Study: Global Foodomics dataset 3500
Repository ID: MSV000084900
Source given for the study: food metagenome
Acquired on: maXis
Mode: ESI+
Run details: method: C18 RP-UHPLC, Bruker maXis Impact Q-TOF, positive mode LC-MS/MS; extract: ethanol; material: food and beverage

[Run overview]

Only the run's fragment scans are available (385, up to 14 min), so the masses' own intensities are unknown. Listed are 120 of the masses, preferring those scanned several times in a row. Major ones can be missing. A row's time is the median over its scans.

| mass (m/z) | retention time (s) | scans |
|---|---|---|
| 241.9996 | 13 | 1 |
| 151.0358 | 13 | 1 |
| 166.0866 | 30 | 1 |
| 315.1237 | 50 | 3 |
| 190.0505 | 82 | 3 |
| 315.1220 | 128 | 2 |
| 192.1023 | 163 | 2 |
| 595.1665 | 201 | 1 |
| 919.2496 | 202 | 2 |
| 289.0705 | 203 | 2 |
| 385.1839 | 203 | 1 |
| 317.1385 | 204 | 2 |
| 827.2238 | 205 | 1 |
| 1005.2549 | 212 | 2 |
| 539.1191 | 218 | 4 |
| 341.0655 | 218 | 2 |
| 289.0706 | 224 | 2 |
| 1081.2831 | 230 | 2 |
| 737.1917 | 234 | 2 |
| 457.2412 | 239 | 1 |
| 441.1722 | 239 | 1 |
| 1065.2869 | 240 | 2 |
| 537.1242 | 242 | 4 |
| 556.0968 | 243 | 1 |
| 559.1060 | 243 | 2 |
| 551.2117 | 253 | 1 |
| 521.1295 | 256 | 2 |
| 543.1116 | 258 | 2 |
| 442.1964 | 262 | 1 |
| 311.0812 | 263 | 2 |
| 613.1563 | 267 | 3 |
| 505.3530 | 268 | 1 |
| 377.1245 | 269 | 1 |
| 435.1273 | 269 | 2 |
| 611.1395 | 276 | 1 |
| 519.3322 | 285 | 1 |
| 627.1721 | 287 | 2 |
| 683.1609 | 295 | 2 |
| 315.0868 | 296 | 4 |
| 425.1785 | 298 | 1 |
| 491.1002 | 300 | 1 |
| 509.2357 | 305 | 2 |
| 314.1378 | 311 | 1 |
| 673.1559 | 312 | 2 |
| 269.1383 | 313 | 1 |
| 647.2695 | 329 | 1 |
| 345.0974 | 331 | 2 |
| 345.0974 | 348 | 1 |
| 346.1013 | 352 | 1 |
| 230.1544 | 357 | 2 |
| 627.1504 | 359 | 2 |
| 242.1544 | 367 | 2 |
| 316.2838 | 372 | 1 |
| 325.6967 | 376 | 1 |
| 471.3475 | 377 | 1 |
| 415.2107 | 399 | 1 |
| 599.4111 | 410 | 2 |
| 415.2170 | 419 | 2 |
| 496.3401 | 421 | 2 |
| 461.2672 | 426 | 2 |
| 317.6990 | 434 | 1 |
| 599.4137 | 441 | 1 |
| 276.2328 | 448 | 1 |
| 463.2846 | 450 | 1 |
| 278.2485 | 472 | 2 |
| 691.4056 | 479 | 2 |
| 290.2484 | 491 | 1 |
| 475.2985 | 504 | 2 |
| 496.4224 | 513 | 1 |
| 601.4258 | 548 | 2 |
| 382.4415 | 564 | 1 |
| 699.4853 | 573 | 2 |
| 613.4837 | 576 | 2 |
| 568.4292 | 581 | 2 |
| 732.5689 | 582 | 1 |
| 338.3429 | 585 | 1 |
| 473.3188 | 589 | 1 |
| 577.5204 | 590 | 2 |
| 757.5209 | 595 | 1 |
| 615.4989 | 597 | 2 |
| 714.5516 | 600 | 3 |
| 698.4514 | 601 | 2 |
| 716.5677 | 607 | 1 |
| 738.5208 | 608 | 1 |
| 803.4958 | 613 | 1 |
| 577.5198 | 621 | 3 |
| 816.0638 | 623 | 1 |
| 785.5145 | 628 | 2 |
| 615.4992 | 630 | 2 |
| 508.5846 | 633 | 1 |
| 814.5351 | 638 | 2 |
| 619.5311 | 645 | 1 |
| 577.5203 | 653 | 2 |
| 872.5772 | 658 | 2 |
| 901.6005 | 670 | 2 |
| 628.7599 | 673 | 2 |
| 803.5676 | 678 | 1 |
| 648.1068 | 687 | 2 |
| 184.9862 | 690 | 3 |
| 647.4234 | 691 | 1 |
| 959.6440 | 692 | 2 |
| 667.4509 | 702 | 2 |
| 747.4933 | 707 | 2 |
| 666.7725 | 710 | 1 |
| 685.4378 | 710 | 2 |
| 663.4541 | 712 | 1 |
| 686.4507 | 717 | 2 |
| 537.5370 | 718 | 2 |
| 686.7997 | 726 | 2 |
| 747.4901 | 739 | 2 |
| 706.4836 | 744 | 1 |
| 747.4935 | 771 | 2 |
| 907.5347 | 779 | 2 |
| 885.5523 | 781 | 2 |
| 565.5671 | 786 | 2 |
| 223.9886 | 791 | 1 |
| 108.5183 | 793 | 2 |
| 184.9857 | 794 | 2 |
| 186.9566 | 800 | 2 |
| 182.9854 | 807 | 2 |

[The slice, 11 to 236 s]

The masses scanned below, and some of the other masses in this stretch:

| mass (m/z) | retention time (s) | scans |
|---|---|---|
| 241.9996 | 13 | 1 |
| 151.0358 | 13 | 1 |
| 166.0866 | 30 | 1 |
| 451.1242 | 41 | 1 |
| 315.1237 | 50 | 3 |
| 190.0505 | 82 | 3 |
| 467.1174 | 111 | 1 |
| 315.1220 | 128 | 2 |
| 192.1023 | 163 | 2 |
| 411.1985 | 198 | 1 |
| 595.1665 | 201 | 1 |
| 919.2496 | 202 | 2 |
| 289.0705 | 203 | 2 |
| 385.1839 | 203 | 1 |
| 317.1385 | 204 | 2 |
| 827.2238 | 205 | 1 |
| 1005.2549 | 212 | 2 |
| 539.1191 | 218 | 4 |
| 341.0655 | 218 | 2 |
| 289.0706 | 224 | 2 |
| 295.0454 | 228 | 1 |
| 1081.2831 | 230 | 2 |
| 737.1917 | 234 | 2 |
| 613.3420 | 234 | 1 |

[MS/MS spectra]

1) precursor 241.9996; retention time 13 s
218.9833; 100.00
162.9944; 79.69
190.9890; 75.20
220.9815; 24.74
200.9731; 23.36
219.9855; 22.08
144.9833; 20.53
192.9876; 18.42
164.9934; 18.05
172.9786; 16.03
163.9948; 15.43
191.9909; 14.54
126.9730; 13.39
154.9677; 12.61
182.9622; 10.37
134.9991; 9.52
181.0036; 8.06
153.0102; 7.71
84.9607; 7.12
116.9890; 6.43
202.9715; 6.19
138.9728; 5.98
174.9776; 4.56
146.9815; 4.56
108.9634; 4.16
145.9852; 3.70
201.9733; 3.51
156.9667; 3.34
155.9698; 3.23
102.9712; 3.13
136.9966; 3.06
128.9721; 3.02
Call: Reads as inorganic or metal-containing ion. A better scan would help confirm this. Estimated probability 0.78.

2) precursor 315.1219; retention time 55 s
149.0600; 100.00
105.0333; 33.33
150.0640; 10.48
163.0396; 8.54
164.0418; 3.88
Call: Likely Diethylene glycol dibenzoate, O=C(OCCOCCOC(=O)c1ccccc1)c1ccccc1 or a close isomer (C18H18O5, [M+H]+). Estimated probability 0.89.
Peaks:
  105.0333 = C7H5O+
  149.0600 = C9H9O2+ (C9H10O3 lost)
  163.0396 = C9H7O3+ (C9H12O2 lost)
Candidates for C18H18O5 [M+H]+, with the chance of each:
  Diethylene glycol dibenzoate, O=C(OCCOCCOC(=O)c1ccccc1)c1ccccc1, p=0.44
  other, p=0.56

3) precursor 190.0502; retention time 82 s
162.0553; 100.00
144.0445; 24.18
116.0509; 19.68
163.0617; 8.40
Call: Likely Kynurenic acid, O=C(O)c1cc(=O)c2ccccc2[nH]1 (C10H7NO3, [M+H]+). Estimated probability 0.80.
Peaks:
  144.0445 = C9H6NO+ (CH2O2 lost)
  162.0553 = C9H8NO2+ (CO lost)
Candidates for C10H7NO3 [M+H]+, with the chance of each:
  Kynurenic acid, O=C(O)c1cc(=O)c2ccccc2[nH]1, p=0.80
  8-hydroxy-2-quinolinecarboxylic acid, O=C(O)c1ccc2cccc(O)c2n1, p=0.05
  other, p=0.15

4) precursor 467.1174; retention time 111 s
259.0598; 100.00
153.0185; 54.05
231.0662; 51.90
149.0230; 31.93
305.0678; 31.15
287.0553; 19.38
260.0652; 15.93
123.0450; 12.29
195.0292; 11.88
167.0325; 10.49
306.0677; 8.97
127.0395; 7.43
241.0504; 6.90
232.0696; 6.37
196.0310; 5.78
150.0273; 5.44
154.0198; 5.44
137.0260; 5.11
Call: Taxifolin 7-glucoside, O=C1c2c(O)cc(OC3OC(CO)C(O)C(O)C3O)cc2OC(c2ccc(O)c(O)c2)C1O or a close isomer (C21H22O12, [M+H]+). Estimated probability 0.95.
Peaks:
  123.0450 = C7H7O2+
  127.0395 = C6H7O3+
  149.0230 = C8H5O3+
  153.0185 = C7H5O4+
  195.0292 = C9H7O5+
  231.0662 = C13H11O4+
  241.0504 = C14H9O4+
  259.0598 = C14H11O5+
  287.0553 = C15H11O6+ (C6H12O6 lost)
Candidates for C21H22O12 [M+H]+, with the chance of each:
  Taxifolin 7-glucoside, O=C1c2c(O)cc(OC3OC(CO)C(O)C(O)C3O)cc2OC(c2ccc(O)c(O)c2)C1O, p=0.08
  Taxifolin-3-glucoside, O=C1c2c(O)cc(O)cc2OC(c2ccc(O)c(O)c2)C1OC1OC(CO)C(O)C(O)C1O, p=0.05
  O=C1c2c(O)cc(O)cc2OC(c2ccc(O)c(OC3OC(CO)C(O)C(O)C3O)c2)C1O, p=0.04
  other, p=0.83

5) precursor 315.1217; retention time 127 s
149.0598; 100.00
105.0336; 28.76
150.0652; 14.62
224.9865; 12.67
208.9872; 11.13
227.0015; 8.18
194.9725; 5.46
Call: Likely Diethylene glycol dibenzoate, O=C(OCCOCCOC(=O)c1ccccc1)c1ccccc1 (C18H18O5, [M+H]+). A better scan would help confirm this. Estimated probability 0.77.
Peaks:
  105.0336 = C7H5O+ benzoyl
  149.0598 = C9H9O2+ (C9H10O3 lost)
Candidates for C18H18O5 [M+H]+, with the chance of each:
  Diethylene glycol dibenzoate, O=C(OCCOCCOC(=O)c1ccccc1)c1ccccc1, p=0.77
  other, p=0.23

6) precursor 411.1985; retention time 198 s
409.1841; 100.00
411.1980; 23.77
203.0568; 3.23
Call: Ion formula probably C19H32NaO8+. A better scan would help confirm this.

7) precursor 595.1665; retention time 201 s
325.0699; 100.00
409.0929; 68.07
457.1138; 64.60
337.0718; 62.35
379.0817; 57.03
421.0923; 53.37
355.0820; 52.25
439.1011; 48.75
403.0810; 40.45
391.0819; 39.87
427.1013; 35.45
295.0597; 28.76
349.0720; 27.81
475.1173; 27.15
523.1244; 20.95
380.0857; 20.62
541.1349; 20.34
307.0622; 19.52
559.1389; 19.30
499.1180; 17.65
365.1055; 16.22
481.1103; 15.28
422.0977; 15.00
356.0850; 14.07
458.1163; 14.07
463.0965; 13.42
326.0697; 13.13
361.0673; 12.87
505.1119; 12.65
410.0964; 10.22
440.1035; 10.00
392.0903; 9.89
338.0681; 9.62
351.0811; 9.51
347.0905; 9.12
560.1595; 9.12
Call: The ion is C27H31O15+.

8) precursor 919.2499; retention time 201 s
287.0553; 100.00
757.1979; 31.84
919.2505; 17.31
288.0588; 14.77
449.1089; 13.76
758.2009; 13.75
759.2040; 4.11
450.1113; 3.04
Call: Tentatively COc1cc(C=CC(=O)OCC2OC(Oc3cc4c(OC5OC(CO)C(O)C(O)C5O)cc(O)cc4[o+]c3-c3ccc(O)c(O)c3)C(OC3OCC(O)C(O)C3O)C(O)C2O)ccc1O or a related isomer (C42H47O23, [M]+). Estimated probability 0.52.
Peaks:
  287.0553 = C15H11O6+
  449.1089 = C21H21O11+
  757.1979 = C36H37O18+ (C6H10O5 lost)
  919.2505 = C42H47O23+ precursor
Candidates for C42H47O23 [M]+, with the chance of each:
  COc1cc(C=CC(=O)OCC2OC(Oc3cc4c(OC5OC(CO)C(O)C(O)C5O)cc(O)cc4[o+]c3-c3ccc(O)c(O)c3)C(OC3OCC(O)C(O)C3O)C(O)C2O)ccc1O, p=0.14
  COc1cc(C=CC(=O)OCC2OC(OCC3OC(Oc4cc5c(O)cc(O)cc5[o+]c4-c4ccc(O)c(O)c4)C(OCC4OC(O)C(O)C4O)C(O)C3O)C(O)C(O)C2O)ccc1O, p=0.08
  Cyanidin 3-xylosyl(feruloylglucosyl)galactoside, COc1cc(C=CC(=O)OCC2OC(OCC3OC(Oc4cc5c(O)cc(O)cc5[o+]c4-c4ccc(O)c(O)c4)C(OC4OCC(O)C(O)C4O)C(O)C3O)C(O)C(O)C2O)ccc1O, p=0.07
  other, p=0.71

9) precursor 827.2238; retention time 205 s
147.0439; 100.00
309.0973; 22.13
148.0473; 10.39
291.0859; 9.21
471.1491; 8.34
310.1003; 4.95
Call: Likely formula C36H42O22 ([M+H]+, ion C36H43O22+). Estimated probability 0.75.
Peaks:
  147.0439 = C9H7O2+
  291.0859 = C15H15O6+
  309.0973 = C15H17O7+
  471.1491 = C21H27O12+

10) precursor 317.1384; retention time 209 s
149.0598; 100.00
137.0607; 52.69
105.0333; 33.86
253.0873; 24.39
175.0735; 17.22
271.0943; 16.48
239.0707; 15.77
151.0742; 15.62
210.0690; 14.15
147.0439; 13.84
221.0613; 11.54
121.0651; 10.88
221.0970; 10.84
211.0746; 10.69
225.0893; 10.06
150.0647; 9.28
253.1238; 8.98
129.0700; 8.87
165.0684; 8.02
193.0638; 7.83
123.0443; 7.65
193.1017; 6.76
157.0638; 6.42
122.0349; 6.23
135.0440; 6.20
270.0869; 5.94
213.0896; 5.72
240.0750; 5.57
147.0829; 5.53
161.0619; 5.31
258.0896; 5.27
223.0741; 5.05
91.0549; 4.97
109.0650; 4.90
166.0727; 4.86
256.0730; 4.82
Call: Likely formula C18H20O5 ([M+H]+, ion C18H21O5+). Estimated probability 0.97.
Peaks:
  91.0549 = C7H7+
  105.0333 = C7H5O+
  109.0650 = C7H9O+
  121.0651 = C8H9O+ (C10H12O4 lost)
  123.0443 = C7H7O2+ (C11H14O3 lost)
  129.0700 = C10H9+ (C8H12O5 lost)
  135.0440 = C8H7O2+ (C10H14O3 lost)
  137.0607 = C8H9O2+ (C10H12O3 lost)
  147.0439 = C9H7O2+ (C9H14O3 lost)
  149.0598 = C9H9O2+ (C9H12O3 lost)
  193.1017 = C15H13+ (C3H8O5 lost)
  210.0690 = C14H10O2+•
  221.0970 = C16H13O+
  239.0707 = C15H11O3+
  253.0873 = C16H13O3+
  253.1238 = C17H17O2+ (CH2O2 + H2O lost)

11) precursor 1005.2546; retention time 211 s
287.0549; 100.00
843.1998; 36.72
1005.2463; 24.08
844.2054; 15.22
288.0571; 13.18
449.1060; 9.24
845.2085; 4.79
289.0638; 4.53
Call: Ion formula probably C46H45N4O22+. Another ion of the same compound would help confirm this. Estimated probability 0.73.
Peaks:
  287.0549 = C15H11O6+
  289.0638 = C5H13N4O10+
  1005.2463 = C46H45N4O22+ precursor

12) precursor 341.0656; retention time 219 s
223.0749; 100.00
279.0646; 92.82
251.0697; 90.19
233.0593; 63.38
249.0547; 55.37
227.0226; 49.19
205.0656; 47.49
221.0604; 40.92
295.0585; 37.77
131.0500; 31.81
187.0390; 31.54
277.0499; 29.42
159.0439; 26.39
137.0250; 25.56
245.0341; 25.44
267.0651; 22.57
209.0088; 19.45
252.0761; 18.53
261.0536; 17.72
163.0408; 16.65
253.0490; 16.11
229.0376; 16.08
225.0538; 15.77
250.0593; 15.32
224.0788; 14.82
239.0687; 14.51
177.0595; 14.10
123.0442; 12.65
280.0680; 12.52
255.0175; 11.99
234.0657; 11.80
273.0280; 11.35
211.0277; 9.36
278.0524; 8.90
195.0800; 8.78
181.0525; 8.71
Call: The ion is C18H13O7+.

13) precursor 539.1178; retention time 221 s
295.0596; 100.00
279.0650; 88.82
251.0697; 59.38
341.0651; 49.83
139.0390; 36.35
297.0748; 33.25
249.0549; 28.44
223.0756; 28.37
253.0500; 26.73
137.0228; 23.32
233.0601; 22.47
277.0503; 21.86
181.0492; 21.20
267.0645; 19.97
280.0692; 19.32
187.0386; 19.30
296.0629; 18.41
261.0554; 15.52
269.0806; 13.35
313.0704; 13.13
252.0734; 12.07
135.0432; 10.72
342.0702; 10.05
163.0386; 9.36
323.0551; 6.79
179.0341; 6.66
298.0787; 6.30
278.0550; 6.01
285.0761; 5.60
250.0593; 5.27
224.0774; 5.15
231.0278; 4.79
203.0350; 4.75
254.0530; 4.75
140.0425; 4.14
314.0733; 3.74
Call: Lithospermic acid, O=C(C=Cc1ccc(O)c2c1C(C(=O)O)C(c1ccc(O)c(O)c1)O2)OC(Cc1ccc(O)c(O)c1)C(=O)O or a close isomer (C27H22O12, [M+H]+). Estimated probability 0.92.
Peaks:
  137.0228 = C7H5O3+
  139.0390 = C7H7O3+
  163.0386 = C9H7O3+
  179.0341 = C9H7O4+
  181.0492 = C9H9O4+
  187.0386 = C11H7O3+
  203.0350 = C11H7O4+
  223.0756 = C15H11O2+
  233.0601 = C16H9O2+
  249.0549 = C16H9O3+
  253.0500 = C15H9O4+
  261.0554 = C17H9O3+
  269.0806 = C16H13O4+
  277.0503 = C17H9O4+
  279.0650 = C17H11O4+
  285.0761 = C16H13O5+
  295.0596 = C17H11O5+
  313.0704 = C17H13O6+
  323.0551 = C18H11O6+
  341.0651 = C18H13O7+ (C9H10O5 lost)
Candidates for C27H22O12 [M+H]+, with the chance of each:
  Lithospermic acid, O=C(C=Cc1ccc(O)c2c1C(C(=O)O)C(c1ccc(O)c(O)c1)O2)OC(Cc1ccc(O)c(O)c1)C(=O)O, p=0.19
  O=C(O)C=Cc1ccc(O)c2c1C(C(=O)OC(Cc1ccc(O)c(O)c1)C(=O)O)C(c1ccc(O)c(O)c1)O2, p=0.11
  O=C(O)C=Cc1ccc(O)c(O)c1C(=Cc1ccc(O)c(O)c1)C(=O)OC(Cc1ccc(O)c(O)c1)C(=O)O, p=0.03
  other, p=0.67

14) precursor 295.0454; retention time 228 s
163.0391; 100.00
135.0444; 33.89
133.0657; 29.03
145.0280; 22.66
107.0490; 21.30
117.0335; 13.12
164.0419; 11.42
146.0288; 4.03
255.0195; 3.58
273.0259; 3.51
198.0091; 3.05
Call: The ion is C13H11O8+. Estimated probability 1.00.
Peaks:
  107.0490 = C7H7O+ (C6H4O7 lost)
  117.0335 = C8H5O+ (C5H6O7 lost)
  133.0657 = C9H9O+ (C4H2O7 lost)
  135.0444 = C8H7O2+ (C5H4O6 lost)
  145.0280 = C9H5O2+ (C4H6O6 lost)
  163.0391 = C9H7O3+ (C4H4O5 lost)

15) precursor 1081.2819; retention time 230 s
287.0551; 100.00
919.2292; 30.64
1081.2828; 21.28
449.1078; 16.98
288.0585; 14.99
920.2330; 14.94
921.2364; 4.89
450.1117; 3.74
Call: Tentatively O=C(C=Cc1ccc(O)c(O)c1)OCC1OC(OC2C(Oc3cc4c(OC5OC(CO)C(O)C(O)C5O)cc(O)cc4[o+]c3-c3ccc(O)c(O)c3)OC(COC(=O)C=Cc3ccc(O)cc3)C(O)C2O)C(O)C(O)C1O or a related isomer (C51H53O26, [M]+). Estimated probability 0.52.
Peaks:
  287.0551 = C15H11O6+
  449.1078 = C21H21O11+
  919.2292 = C45H43O21+ (C6H10O5 lost)
  1081.2828 = C51H53O26+ precursor

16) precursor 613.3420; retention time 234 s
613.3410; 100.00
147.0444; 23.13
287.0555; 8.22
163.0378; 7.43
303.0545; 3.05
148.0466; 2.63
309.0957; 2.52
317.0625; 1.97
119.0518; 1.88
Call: Likely HO-PEG13-OH, OCCOCCOCCOCCOCCOCCOCCOCCOCCOCCOCCOCCOCCO (C26H54O14, [M+Na]+). Another ion of the same compound would help confirm this. Estimated probability 0.76.
Peaks:
  147.0444 = C9H7O2+
  613.3410 = C26H54NaO14+ precursor

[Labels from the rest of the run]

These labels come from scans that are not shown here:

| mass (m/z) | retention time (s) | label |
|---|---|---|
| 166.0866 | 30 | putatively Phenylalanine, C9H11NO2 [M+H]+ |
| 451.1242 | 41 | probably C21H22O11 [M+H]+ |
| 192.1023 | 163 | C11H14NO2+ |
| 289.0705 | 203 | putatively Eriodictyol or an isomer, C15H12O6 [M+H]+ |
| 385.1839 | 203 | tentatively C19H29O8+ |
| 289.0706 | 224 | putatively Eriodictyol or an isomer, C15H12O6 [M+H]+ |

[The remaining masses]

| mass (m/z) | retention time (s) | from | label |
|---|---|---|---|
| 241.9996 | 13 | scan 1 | probably an inorganic or metal-containing ion |
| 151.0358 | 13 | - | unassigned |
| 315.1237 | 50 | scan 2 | likely Diethylene glycol dibenzoate or an isomer, C18H18O5 [M+H]+, usually a lab contaminant |
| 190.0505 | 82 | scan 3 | likely Kynurenic acid, C10H7NO3 [M+H]+ |
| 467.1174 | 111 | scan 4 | Taxifolin 7-glucoside or an isomer, C21H22O12 [M+H]+ |
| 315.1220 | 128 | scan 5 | likely Diethylene glycol dibenzoate, C18H18O5 [M+H]+, usually a lab contaminant |
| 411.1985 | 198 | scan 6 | tentatively C19H32NaO8+ |
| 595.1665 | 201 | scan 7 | probably C27H31O15+ |
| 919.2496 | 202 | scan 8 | tentatively COc1cc(C=CC(=O)OCC2OC(Oc3cc4c(OC5OC(CO)C(O)C(O)C5O)cc(O)cc4[o+]c3-c3ccc(O)c(O)c3)C(OC3OCC(O)C(O)C3O)C(O)C2O)ccc1O or an isomer, C42H47O23 [M]+ |
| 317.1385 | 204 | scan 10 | probably C18H20O5 [M+H]+ |
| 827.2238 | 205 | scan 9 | probably C36H42O22 [M+H]+ |
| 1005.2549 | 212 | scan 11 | tentatively C46H45N4O22+ |
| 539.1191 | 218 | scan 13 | Lithospermic acid or an isomer, C27H22O12 [M+H]+ |
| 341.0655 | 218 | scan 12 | probably C18H13O7+ |
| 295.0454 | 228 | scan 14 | C13H11O8+ |
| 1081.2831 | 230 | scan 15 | tentatively O=C(C=Cc1ccc(O)c(O)c1)OCC1OC(OC2C(Oc3cc4c(OC5OC(CO)C(O)C(O)C5O)cc(O)cc4[o+]c3-c3ccc(O)c(O)c3)OC(COC(=O)C=Cc3ccc(O)cc3)C(O)C2O)C(O)C(O)C1O or an isomer, C51H53O26 [M]+ |
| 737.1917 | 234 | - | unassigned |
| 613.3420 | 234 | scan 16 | likely HO-PEG13-OH, C26H54O14 [M+Na]+, usually a lab contaminant |